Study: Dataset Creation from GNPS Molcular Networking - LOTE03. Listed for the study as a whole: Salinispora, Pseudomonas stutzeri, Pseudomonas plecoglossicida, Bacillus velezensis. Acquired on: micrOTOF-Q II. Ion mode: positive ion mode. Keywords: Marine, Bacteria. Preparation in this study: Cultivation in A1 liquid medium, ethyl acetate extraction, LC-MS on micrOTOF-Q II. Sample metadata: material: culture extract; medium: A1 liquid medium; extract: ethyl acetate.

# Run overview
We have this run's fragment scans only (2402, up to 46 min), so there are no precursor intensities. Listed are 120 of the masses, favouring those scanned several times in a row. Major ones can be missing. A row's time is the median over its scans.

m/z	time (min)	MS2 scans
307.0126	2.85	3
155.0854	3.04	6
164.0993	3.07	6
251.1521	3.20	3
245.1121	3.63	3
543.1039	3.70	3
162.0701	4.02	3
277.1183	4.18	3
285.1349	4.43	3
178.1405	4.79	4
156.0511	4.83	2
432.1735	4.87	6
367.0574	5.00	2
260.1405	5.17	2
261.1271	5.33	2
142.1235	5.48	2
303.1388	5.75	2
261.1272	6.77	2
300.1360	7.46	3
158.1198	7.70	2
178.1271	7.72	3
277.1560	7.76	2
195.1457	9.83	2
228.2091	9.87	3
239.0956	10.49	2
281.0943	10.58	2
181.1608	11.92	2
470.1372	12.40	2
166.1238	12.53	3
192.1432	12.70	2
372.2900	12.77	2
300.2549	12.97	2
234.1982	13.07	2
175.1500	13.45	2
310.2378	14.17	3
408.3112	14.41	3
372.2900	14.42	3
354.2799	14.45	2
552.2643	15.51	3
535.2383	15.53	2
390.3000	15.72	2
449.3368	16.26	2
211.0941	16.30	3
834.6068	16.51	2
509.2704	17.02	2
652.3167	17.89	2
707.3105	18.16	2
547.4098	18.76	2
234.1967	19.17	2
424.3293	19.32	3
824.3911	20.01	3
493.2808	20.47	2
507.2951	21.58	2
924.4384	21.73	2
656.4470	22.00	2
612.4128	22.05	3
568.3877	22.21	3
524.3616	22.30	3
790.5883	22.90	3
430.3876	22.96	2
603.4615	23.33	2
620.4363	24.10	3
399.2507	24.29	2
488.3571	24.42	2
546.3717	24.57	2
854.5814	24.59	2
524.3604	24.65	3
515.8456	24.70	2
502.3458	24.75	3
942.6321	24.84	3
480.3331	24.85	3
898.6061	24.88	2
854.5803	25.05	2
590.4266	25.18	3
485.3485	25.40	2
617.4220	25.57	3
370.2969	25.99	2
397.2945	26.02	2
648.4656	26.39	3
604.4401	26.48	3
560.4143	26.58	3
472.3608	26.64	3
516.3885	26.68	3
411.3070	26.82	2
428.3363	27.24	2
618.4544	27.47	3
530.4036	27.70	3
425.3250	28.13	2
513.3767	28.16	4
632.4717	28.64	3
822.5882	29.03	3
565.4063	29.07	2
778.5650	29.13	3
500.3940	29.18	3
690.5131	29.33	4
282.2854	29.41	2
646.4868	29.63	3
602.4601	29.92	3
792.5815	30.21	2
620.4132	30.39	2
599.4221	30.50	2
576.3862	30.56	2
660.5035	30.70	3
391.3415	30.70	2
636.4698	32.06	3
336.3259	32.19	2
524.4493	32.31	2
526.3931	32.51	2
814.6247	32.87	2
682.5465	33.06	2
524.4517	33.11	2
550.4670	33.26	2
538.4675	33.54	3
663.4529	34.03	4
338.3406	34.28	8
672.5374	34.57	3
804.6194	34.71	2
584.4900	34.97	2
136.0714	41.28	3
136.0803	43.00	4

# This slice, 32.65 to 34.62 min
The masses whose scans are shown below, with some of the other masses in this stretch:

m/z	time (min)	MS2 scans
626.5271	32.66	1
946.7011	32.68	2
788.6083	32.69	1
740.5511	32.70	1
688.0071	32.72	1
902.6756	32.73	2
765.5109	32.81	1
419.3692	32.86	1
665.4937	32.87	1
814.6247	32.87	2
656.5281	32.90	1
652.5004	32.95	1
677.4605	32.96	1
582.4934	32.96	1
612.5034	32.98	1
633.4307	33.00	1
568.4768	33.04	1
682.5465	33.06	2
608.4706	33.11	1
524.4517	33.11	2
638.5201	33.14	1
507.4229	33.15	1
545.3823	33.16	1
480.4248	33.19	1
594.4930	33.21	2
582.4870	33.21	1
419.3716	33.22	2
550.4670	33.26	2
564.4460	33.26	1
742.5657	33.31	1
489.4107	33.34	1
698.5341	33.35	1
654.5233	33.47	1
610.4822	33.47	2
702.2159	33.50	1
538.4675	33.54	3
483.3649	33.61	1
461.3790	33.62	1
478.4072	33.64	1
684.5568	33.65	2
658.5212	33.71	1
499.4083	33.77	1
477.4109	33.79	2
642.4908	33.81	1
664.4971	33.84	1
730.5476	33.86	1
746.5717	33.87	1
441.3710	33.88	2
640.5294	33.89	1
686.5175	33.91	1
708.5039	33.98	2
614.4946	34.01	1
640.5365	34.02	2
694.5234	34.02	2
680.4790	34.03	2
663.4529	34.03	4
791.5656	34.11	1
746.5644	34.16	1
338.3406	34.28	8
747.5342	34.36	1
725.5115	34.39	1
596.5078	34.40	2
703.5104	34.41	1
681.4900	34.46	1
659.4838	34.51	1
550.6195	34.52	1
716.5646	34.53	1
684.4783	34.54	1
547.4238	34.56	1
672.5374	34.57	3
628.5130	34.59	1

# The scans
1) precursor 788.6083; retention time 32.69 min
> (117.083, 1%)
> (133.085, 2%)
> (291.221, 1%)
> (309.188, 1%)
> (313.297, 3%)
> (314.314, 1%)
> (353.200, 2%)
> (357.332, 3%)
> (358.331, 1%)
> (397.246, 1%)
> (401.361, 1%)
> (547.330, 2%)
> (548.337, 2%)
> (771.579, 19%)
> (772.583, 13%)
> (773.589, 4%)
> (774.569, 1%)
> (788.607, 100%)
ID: Best ion formula, uncertain: C40H86NO13+. Estimated probability 0.77.
Peaks:
- 133.085 = C6H13O3+
- 358.331 = C21H44NO3+
- 397.246 = C18H37O9+
- 401.361 = C24H49O4+
- 547.330 = C24H51O13+
- 771.579 = C40H83O13+ (NH3 lost)
- 772.583 = C39H82NO13+ (CH4 lost)
- 788.607 = precursor

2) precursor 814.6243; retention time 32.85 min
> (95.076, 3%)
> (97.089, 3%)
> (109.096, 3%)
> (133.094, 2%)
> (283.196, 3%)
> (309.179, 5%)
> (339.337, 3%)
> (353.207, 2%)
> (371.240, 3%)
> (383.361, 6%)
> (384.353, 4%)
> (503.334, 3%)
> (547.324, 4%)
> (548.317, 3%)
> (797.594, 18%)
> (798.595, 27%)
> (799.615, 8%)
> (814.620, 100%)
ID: Neutral losses: NH3 to 797.594.

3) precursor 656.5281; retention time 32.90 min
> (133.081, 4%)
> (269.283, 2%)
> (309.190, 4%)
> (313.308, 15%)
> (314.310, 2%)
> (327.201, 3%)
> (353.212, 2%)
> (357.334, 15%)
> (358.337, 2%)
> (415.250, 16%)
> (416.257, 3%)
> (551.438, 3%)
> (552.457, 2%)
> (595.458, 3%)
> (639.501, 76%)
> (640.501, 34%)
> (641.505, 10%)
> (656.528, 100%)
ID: Best ion formula, uncertain: C34H74NO10+. Estimated probability 0.83. Likely class: Organooxygen compounds.
Peaks:
- 309.190 = C14H29O7+
- 313.308 = C20H41O2+
- 357.334 = C22H45O3+
- 415.250 = C18H39O10+
- 639.501 = C34H71O10+ (NH3 lost)
- 640.501 = C33H70NO10+ (CH4 lost)

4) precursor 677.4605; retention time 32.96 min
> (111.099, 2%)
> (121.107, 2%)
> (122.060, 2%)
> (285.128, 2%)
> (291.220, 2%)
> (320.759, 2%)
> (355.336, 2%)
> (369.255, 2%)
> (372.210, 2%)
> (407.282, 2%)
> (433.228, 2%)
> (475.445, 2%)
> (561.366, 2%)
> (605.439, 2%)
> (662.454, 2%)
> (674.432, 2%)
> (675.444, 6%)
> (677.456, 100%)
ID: Best ion formula, uncertain: C34H70KO10+. Another ion of the same compound would help confirm this.

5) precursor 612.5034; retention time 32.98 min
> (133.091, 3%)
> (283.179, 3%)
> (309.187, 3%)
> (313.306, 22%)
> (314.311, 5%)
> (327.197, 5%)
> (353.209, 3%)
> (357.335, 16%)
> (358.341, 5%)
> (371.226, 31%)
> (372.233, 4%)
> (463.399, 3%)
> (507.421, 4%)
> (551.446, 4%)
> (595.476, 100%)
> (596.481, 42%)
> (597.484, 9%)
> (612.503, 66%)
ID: Tentatively CCCCCCCCCCCCCCCCOCCOCCOCCOCCOCCOCCOCCOCCO or a related isomer (C32H66O9, [M+NH4]+). Estimated probability 0.58. Likely class: Organooxygen compounds.
Peaks:
- 371.226 = C16H35O9+
- 507.421 = C28H59O7+
- 595.476 = C32H67O9+ (NH3 lost)
- 612.503 = precursor

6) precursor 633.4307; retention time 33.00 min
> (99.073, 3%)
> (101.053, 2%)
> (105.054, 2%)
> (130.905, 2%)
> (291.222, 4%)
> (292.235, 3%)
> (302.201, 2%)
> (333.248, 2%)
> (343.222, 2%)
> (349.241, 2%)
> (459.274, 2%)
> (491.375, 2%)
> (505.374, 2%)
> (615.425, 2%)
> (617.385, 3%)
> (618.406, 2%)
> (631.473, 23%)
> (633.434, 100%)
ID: Appears at about the same time as scan 5, and the two masses fit one molecule, C32H66O9, as [M+NH4]+ there and [M+K]+ here. The ion is then C32H66KO9+.

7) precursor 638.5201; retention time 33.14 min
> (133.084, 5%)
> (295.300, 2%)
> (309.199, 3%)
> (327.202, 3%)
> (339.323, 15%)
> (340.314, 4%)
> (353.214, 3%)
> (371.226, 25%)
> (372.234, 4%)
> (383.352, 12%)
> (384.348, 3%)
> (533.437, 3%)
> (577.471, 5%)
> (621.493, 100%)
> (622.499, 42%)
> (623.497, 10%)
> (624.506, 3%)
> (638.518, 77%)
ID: C34H72NO9+; most likely C34H68O9 as [M+NH4]+. No structure assigned. Estimated probability 0.87.
Peaks:
- 339.323 = C22H43O2+
- 371.226 = C16H35O9+
- 577.471 = C32H65O8+ (C2H7NO lost)
- 621.493 = C34H69O9+ (NH3 lost)
- 638.518 = precursor
Structure candidates for C34H68O9 [M+NH4]+, most likely first:
- CCCCCCCCC=CCCCCCCCCOCCOCCOCCOCCOCCOCCOCCOCCO (0.40)
- something else (0.60)

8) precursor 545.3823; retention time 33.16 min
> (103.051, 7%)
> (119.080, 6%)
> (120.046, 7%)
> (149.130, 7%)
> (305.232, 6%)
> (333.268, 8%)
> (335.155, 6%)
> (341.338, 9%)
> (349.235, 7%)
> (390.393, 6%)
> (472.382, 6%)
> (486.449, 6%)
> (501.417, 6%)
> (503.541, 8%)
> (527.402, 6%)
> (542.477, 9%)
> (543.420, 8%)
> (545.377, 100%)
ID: The ion is C28H58KO7+. Another ion of the same compound would help confirm this.

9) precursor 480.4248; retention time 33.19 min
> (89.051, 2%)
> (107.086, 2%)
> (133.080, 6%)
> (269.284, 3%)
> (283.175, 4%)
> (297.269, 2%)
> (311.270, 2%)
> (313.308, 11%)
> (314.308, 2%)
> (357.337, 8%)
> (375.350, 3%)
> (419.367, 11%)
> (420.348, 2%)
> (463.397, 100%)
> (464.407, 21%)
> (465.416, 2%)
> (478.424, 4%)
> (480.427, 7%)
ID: C26H58NO6+; most likely C26H54O6 as [M+NH4]+. No structure assigned. This scan alone may not settle the call. Estimated probability 0.86.
Peaks:
- 463.397 = C26H55O6+ (NH3 lost)
Structure candidates for C26H54O6 [M+NH4]+, most likely first:
- 2-[2-[2-[2-(2-hexadecoxyethoxy)ethoxy]ethoxy]ethoxy]ethanol, CCCCCCCCCCCCCCCCOCCOCCOCCOCCOCCO (0.37)
- something else (0.63)

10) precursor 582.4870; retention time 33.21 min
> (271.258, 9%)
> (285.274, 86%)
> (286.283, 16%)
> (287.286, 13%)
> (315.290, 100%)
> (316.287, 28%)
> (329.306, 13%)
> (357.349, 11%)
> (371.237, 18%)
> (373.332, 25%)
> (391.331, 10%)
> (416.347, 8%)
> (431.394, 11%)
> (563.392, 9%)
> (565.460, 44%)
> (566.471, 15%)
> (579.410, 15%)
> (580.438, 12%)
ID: Neutral losses: NH3 to 565.460.

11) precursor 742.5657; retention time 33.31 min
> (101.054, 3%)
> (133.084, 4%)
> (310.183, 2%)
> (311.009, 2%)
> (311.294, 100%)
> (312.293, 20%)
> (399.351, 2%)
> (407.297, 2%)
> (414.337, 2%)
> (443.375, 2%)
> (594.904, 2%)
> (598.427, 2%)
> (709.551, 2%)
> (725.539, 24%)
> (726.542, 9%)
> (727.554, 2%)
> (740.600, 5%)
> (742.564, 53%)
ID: Tentatively CCCCCCCCCCCCCCCCCC(=O)OCCOCCOCCOCCOCCOCCOCCOCCOCCOCCO or a related isomer (C38H76O12, [M+NH4]+). Estimated probability 0.64. Likely class: Fatty Acyls.
Peaks:
- 311.294 = C20H39O2+
- 312.293 = C19H38NO2+
- 725.539 = C38H77O12+ (NH3 lost)
- 742.564 = precursor

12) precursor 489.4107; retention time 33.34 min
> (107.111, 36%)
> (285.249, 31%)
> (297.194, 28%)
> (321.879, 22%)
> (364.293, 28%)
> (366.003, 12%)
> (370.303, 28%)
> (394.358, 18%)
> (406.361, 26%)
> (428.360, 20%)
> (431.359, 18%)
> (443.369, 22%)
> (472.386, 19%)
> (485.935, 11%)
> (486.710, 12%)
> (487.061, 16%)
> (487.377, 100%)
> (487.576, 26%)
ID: Neutral losses: NH3 to 472.386, C2H6O to 443.369.

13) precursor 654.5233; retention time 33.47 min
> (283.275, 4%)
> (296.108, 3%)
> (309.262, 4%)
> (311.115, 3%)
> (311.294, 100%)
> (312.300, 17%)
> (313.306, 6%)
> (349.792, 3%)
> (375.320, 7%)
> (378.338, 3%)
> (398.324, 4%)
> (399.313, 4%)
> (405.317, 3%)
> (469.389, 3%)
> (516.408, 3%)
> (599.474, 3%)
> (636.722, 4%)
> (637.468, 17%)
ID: Tentatively CCCCCCCCCCCCCCCCCC(=O)OCCOCCOCCOCCOCCOCCOCCOCCO or a related isomer (C34H68O10, [M+NH4]+). This scan alone may not settle the call. Estimated probability 0.65.
Peaks:
- 311.294 = C20H39O2+

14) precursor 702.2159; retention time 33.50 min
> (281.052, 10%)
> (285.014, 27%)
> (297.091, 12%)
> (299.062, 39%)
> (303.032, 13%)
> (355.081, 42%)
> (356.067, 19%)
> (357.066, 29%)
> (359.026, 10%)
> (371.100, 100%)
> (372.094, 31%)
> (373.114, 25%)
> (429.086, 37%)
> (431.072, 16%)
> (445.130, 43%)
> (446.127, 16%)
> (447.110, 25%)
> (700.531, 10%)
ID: Reads as siloxane background ion. This scan alone may not settle the call. Estimated probability 0.93.

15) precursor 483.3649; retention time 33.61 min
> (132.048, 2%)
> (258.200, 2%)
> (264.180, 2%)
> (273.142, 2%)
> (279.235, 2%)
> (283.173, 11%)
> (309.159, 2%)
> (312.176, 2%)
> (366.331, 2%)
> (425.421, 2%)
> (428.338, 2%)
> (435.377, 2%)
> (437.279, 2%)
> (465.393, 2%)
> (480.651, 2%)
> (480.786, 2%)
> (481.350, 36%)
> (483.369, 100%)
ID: The ion is C26H52NaO6+. Another ion of the same compound would help confirm this.

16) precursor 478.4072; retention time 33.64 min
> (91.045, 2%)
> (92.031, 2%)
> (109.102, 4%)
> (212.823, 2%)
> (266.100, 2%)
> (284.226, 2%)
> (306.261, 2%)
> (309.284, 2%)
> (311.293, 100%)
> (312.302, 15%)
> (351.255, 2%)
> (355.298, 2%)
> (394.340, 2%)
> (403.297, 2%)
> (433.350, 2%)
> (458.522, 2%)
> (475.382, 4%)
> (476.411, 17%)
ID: Best ion formula, uncertain: C26H56NO6+. This scan alone may not settle the call. Much of the strong signal is not assigned to this ion.

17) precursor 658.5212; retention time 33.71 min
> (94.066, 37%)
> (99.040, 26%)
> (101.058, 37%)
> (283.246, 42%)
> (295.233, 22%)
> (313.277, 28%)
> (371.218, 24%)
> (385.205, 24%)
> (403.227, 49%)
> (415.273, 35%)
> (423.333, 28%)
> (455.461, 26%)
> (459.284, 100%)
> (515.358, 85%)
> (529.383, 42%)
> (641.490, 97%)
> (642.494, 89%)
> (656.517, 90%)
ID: Neutral losses: NH3 to 641.490. Small ions: 94.066 C6H8N+.

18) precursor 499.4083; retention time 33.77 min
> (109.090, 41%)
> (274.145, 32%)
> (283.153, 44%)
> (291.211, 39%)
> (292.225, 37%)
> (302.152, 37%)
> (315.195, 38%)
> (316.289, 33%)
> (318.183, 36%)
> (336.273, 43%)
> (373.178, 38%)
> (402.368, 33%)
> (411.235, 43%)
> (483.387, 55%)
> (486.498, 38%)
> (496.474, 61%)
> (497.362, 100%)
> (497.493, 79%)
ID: Unknown.

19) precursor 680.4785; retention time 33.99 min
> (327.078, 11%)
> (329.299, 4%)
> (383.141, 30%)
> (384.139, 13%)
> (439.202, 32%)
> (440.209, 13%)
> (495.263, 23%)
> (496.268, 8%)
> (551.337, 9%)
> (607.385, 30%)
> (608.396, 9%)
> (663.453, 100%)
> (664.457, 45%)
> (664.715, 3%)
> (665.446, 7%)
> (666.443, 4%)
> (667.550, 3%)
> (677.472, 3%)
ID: Best ion formula, uncertain: C42H67NO4P+. This scan alone may not settle the call. Estimated probability 0.63.
Peaks:
- 383.141 = C22H24O4P+
- 384.139 = C21H23NO4P+
- 439.202 = C26H32O4P+
- 495.263 = C30H40O4P+
- 607.385 = C38H56O4P+ (C4H11N lost)
- 663.453 = C42H64O4P+ (NH3 lost)

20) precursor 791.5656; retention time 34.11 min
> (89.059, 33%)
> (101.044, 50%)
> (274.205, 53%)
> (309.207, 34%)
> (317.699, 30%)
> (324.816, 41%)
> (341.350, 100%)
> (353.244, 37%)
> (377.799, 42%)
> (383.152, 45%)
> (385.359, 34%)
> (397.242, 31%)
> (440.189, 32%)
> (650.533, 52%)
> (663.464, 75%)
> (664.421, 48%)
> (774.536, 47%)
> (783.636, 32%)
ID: Neutral losses: NH3 to 774.536. Small ions: 89.059 C4H9O2+.

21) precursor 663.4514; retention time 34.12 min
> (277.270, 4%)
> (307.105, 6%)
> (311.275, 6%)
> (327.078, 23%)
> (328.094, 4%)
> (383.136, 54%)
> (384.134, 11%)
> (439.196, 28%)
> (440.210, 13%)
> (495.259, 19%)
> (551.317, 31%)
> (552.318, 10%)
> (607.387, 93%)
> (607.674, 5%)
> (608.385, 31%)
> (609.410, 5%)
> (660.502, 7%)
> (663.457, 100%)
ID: Best ion formula, uncertain: C42H64O4P+.

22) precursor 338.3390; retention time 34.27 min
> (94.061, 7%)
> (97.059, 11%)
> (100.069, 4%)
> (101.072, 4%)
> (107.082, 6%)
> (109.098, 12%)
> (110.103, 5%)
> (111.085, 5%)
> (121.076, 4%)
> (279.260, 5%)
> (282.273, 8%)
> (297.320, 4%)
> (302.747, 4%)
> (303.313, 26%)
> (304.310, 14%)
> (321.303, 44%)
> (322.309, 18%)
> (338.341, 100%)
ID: Best ion formula, uncertain: C22H44NO+. This scan alone may not settle the call.

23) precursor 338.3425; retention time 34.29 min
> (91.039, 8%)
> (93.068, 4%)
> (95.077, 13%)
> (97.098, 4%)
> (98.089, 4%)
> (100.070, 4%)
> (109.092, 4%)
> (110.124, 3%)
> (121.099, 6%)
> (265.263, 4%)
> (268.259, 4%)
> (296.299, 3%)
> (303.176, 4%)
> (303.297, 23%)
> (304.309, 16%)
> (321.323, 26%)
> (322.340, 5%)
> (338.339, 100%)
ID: Best ion formula, uncertain: C22H44NO+. This scan alone may not settle the call.

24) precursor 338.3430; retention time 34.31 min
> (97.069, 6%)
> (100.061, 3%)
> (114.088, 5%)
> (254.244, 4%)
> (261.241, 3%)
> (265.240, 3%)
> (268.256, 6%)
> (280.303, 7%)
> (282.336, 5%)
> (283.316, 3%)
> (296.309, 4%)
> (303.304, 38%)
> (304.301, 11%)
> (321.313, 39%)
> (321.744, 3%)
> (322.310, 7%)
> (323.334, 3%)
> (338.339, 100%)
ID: Best ion formula, uncertain: C22H44NO+. Estimated probability 0.87.
Peaks:
- 280.303 = C19H38N+ (C3H6O lost)
- 303.304 = C22H39+ (H2O + NH3 lost)
- 304.301 = C21H38N+
- 321.313 = C22H41O+ (NH3 lost)
- 322.310 = C21H40NO+ (CH4 lost)
- 338.339 = precursor

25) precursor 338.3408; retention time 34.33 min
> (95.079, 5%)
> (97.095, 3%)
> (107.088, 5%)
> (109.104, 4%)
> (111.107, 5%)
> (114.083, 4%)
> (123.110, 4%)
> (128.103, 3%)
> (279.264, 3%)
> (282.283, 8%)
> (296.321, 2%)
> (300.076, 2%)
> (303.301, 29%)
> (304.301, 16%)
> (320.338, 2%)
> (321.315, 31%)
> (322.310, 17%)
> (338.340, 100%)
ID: C22H44NO+; most likely C22H43NO as [M+H]+. No structure assigned. This scan alone may not settle the call. Estimated probability 0.74.
Peaks:
- 107.088 = C8H11+
- 282.283 = C18H36NO+ (C4H8 lost)
- 304.301 = C21H38N+
- 321.315 = C22H41O+ (NH3 lost)
- 322.310 = C21H40NO+ (CH4 lost)
- 338.340 = precursor

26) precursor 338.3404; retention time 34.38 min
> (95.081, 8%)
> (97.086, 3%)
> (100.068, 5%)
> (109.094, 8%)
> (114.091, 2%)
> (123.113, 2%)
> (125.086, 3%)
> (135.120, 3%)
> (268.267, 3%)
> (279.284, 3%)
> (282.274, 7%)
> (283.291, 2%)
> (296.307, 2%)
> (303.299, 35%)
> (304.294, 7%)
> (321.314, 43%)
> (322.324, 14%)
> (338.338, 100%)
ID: Best ion formula, uncertain: C22H44NO+.

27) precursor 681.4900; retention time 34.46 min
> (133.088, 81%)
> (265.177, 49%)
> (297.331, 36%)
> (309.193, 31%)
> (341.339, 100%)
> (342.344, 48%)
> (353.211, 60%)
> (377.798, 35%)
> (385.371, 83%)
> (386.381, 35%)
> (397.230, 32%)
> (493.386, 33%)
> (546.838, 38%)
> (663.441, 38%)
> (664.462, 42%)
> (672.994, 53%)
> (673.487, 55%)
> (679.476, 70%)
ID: Neutral losses: NH3 to 664.462. Formula candidates: C41H65N2O6+, score 0.12.

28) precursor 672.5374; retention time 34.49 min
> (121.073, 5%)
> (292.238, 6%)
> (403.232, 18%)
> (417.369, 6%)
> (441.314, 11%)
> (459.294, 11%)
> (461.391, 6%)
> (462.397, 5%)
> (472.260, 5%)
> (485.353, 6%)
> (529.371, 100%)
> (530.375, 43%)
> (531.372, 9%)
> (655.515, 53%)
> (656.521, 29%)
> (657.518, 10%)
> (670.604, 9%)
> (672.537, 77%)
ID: Neutral losses: NH3 to 655.515. Formula candidates: C45H70NO3+, score 0.60. The first would be C45H66O3 as [M+NH4]+. If C45H70NO3+: fragments: 655.515 C45H67O3+, 529.371 C36H49O3+, 462.397 C29H52NO3+, 459.294 C31H39O3+, 441.314 C32H41O+, 417.369 C28H49O2+, 403.232 C27H31O3+.

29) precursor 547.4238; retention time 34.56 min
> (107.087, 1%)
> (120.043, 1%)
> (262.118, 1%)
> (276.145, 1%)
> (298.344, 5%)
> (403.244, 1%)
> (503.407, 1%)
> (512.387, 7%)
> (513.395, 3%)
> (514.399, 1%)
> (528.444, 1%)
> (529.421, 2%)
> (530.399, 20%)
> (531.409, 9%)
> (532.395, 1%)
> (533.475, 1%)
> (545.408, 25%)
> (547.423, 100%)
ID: Neutral losses: NH3 to 530.399, H2O + NH3 to 512.387. Formula candidates: C31H55N4O4+, score 0.32.

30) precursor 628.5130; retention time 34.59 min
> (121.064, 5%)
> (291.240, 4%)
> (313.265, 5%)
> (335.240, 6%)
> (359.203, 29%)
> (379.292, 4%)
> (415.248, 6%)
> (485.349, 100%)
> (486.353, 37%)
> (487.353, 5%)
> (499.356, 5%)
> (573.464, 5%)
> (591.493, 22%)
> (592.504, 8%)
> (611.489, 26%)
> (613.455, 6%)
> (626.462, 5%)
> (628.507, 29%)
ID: Neutral losses: NH3 to 611.489. Formula candidates: C36H70NO7+, score 0.31.

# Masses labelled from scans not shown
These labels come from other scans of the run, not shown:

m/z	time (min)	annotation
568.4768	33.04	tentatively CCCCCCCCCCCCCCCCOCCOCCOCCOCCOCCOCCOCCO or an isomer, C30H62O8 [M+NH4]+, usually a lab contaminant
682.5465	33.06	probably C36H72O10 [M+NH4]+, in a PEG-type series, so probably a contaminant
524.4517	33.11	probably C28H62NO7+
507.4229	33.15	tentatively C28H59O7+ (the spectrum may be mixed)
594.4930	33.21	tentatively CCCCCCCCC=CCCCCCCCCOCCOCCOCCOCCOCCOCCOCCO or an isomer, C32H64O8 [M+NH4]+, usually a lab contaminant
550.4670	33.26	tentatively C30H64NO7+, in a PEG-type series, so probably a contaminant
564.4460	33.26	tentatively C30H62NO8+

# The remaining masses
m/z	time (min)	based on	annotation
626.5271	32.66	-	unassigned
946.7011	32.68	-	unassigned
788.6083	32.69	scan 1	tentatively C40H86NO13+
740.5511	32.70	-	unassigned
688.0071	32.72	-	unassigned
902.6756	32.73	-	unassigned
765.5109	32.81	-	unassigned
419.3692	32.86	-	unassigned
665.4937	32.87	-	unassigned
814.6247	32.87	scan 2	unassigned
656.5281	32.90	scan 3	tentatively C34H74NO10+
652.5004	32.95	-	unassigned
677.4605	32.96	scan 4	tentatively C34H70KO10+
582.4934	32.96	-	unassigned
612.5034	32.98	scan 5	tentatively CCCCCCCCCCCCCCCCOCCOCCOCCOCCOCCOCCOCCOCCO or an isomer, C32H66O9 [M+NH4]+, usually a lab contaminant
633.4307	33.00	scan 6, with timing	probably [M+K]+ of the molecule that gives 612.5034 (tentatively CCCCCCCCCCCCCCCCOCCOCCOCCOCCOCCOCCOCCOCCO or an isomer), usually a lab contaminant
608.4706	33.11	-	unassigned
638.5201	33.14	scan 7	probably C34H68O9 [M+NH4]+, in a PEG-type series, so probably a contaminant
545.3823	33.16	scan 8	probably C28H58KO7+
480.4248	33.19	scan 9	probably C26H54O6 [M+NH4]+
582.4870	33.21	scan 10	unassigned
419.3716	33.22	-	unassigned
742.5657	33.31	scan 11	tentatively CCCCCCCCCCCCCCCCCC(=O)OCCOCCOCCOCCOCCOCCOCCOCCOCCOCCO or an isomer, C38H76O12 [M+NH4]+, usually a lab contaminant
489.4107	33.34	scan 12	unassigned
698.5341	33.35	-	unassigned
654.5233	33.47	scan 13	tentatively CCCCCCCCCCCCCCCCCC(=O)OCCOCCOCCOCCOCCOCCOCCOCCO or an isomer, C34H68O10 [M+NH4]+, usually a lab contaminant
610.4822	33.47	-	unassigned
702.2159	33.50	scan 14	probably a siloxane background ion
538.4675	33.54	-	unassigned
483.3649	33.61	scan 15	probably C26H52NaO6+
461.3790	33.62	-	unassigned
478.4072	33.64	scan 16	tentatively C26H56NO6+ (the spectrum may be mixed)
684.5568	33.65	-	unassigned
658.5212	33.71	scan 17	unassigned
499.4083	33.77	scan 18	unassigned
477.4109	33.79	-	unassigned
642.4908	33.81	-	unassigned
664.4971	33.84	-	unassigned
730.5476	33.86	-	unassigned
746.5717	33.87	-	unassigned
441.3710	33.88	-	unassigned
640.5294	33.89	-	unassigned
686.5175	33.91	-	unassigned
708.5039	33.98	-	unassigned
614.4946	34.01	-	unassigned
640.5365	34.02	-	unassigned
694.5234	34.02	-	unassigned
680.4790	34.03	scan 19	tentatively C42H67NO4P+
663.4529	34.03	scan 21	tentatively C42H64O4P+
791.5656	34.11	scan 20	unassigned
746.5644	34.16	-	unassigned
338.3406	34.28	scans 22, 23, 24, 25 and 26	probably C22H43NO [M+H]+
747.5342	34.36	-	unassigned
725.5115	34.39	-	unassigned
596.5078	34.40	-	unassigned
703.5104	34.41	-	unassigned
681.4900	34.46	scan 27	unassigned
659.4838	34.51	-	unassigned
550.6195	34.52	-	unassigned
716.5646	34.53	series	probably a PEG-type polymer or detergent, one of a series 44.026 Da apart in neutral mass
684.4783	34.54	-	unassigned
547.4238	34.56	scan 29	unassigned
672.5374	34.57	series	probably a PEG-type polymer or detergent, one of a series 44.026 Da apart in neutral mass
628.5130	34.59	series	probably a PEG-type polymer or detergent, one of a series 44.026 Da apart in neutral mass

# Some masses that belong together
- At 32.98 min, 2 masses probably come from one molecule, tentatively CCCCCCCCCCCCCCCCOCCOCCOCCOCCOCCOCCOCCOCCO or an isomer (C32H66O9), usually a lab contaminant: 612.5034 [M+NH4]+ and 633.4307 [M+K]+.